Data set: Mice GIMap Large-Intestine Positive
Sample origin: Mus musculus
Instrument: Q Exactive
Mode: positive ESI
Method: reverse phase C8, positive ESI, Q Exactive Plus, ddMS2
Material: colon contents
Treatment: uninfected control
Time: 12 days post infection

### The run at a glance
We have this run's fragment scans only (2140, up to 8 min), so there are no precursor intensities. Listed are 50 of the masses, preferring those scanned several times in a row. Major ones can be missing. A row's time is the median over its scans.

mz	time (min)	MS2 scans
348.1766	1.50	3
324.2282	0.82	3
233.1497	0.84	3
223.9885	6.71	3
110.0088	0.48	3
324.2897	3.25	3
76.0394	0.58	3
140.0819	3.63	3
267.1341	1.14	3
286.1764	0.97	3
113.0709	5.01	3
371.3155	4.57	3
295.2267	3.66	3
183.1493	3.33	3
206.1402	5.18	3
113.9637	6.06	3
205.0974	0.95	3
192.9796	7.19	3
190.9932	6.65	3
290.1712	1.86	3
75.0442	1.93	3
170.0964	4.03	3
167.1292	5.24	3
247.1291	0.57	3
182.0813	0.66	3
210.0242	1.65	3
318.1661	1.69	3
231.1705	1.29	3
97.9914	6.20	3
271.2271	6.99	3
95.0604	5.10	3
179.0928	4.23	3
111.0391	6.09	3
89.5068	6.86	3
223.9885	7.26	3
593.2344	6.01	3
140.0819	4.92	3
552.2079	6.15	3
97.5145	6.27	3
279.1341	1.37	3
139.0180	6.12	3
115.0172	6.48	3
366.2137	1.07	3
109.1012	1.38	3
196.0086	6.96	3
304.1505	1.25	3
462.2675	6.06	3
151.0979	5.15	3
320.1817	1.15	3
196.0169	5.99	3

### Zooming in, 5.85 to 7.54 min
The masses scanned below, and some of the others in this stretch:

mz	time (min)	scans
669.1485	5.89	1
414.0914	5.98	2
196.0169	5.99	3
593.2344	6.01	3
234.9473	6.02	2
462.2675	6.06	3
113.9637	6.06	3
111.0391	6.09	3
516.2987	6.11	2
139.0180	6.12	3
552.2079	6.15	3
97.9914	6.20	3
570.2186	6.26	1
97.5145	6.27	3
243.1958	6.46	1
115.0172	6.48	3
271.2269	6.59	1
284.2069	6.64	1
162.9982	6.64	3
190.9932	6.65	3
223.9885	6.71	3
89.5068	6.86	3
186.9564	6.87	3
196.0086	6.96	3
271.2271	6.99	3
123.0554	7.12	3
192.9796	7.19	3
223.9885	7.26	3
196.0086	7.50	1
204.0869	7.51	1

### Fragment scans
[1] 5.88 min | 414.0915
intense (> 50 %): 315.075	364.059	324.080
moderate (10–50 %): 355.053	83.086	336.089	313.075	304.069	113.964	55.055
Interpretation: Reads as iron adduct ion (FeC16H26N2O5S+).

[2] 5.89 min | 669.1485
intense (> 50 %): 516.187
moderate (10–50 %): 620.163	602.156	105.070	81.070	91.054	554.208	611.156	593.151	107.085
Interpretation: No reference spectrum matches. No formula scored well. Small ions: 107.085 C8H11+, 105.070 C8H9+, 91.054 C7H7+, 81.070 C6H9+.

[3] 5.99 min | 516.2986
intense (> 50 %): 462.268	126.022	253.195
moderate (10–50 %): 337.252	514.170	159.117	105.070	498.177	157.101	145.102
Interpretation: [M+H]+ of C26H45NO7S. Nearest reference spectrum Taurocholic acid, CC(CCC(=O)NCCS(=O)(=O)O)C1CCC2C3C(O)CC4CC(O)CCC4(C)C3CC(O)C12C; the fit is partial, so an isomer is as likely. Belongs to Lipids and lipid-like molecules > Steroids and steroid derivatives.
Assigned peaks:
m/z 462.268 C26H40NO4S+ (3 H2O lost)
m/z 337.252 C24H33O+
m/z 159.117 C12H15+
m/z 157.101 C12H13+
m/z 145.102 C11H13+
m/z 126.022 C2H8NO3S+
m/z 105.070 C8H9+

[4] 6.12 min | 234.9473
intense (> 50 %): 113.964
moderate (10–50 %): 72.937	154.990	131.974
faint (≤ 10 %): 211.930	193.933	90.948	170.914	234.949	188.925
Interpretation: Reads as inorganic or metal-containing ion.

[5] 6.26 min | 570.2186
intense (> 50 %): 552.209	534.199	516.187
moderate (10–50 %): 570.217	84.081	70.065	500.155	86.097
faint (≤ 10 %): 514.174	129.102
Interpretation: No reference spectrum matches. No formula scored well. Losses from the precursor: H2O to 552.209, 2 H2O to 534.199, 3 H2O to 516.187. Small ions: 86.097 C5H12N+, 84.081 C5H10N+, 70.065 C4H8N+.

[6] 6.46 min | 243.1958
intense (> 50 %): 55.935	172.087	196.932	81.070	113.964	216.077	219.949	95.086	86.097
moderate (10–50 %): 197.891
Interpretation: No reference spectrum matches. No formula scored well. Small ions: 95.086 C7H11+, 81.070 C6H9+.

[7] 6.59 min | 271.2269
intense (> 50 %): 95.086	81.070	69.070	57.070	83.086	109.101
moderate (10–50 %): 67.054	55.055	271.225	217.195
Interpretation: The ion is C16H31O3+.
Assigned peaks:
m/z 271.225 C16H31O3+ precursor
m/z 217.195 C16H25+ (3 H2O lost)
m/z 109.101 C8H13+ (C8H18O3 lost)
m/z 95.086 C7H11+ (C9H20O3 lost)
m/z 83.086 C6H11+ (C10H20O3 lost)
m/z 81.070 C6H9+ (C10H22O3 lost)
m/z 69.070 C5H9+
m/z 67.054 C5H7+
m/z 57.070 C4H9+
m/z 55.055 C4H7+

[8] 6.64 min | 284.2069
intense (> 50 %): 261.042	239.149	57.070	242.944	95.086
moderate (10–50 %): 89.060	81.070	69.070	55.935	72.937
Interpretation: Ion formula probably C12H30NO6+. This spectrum alone may not be enough to confirm it.
Assigned peaks:
m/z 239.149 C10H23O6+ (C2H7N lost)
m/z 95.086 C7H11+
m/z 89.060 C4H9O2+
m/z 81.070 C6H9+
m/z 69.070 C5H9+
m/z 57.070 C4H9+

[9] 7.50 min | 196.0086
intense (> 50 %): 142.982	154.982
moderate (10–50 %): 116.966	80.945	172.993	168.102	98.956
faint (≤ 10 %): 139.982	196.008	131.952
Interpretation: Reads as inorganic or metal-containing ion.

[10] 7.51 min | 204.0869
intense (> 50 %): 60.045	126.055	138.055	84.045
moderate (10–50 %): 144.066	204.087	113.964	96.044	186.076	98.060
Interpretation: Likely N-acetylglucosamine, CC(=O)NC1C(O)OC(CO)C(O)C1O or a close isomer (C8H15NO6, [M+H-H2O]+). Likely class: Organooxygen compounds.
Candidates, with the chance of each:
47% N-acetylglucosamine, CC(=O)NC1C(O)OC(CO)C(O)C1O as [M+H-H2O]+
10% N-Acetyl-glucopyranosylamine, CC(=O)NC1OC(CO)C(O)C(O)C1O as [M+H-H2O]+
4% CC1=NC2C(O1)OC(CO)C(O)C2O as [M+H]+
39% something else
Assigned peaks:
m/z 204.087 C8H14NO5+ precursor
m/z 186.076 C8H12NO4+ (H2O lost)
m/z 144.066 C6H10NO3+ (C2H4O2 lost)
m/z 138.055 C7H8NO2+
m/z 126.055 C6H8NO2+ (C2H6O3 lost)
m/z 98.060 C5H8NO+ (C3H6O4 lost)
m/z 96.044 C5H6NO+ (C3H8O4 lost)
m/z 84.045 C4H6NO+ (C4H8O4 lost)
m/z 60.045 C2H6NO+ (C6H8O4 lost)

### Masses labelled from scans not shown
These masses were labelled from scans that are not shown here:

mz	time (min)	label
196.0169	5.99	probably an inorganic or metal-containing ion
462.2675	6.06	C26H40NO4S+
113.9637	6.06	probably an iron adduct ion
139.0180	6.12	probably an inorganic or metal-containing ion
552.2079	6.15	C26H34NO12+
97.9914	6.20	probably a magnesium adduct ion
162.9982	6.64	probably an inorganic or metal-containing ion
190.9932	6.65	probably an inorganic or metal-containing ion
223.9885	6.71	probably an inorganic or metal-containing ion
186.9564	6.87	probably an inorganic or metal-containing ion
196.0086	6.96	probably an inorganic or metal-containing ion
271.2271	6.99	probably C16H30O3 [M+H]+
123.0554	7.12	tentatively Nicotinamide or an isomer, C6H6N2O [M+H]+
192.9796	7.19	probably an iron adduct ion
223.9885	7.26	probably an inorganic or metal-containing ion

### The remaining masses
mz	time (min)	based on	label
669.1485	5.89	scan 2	not assigned
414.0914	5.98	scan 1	probably an iron adduct ion
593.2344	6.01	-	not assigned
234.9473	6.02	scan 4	probably an inorganic or metal-containing ion
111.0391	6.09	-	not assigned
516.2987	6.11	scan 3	tentatively Taurocholic acid or an isomer, C26H45NO7S [M+H]+
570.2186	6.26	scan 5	not assigned
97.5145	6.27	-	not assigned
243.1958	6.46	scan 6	not assigned
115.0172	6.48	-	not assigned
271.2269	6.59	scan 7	C16H31O3+
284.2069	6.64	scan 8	tentatively C12H30NO6+
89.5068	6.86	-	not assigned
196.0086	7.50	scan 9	probably an inorganic or metal-containing ion
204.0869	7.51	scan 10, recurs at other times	likely N-acetylglucosamine or an isomer, C8H15NO6 [M+H-H2O]+ (perhaps background, or a peak's tail)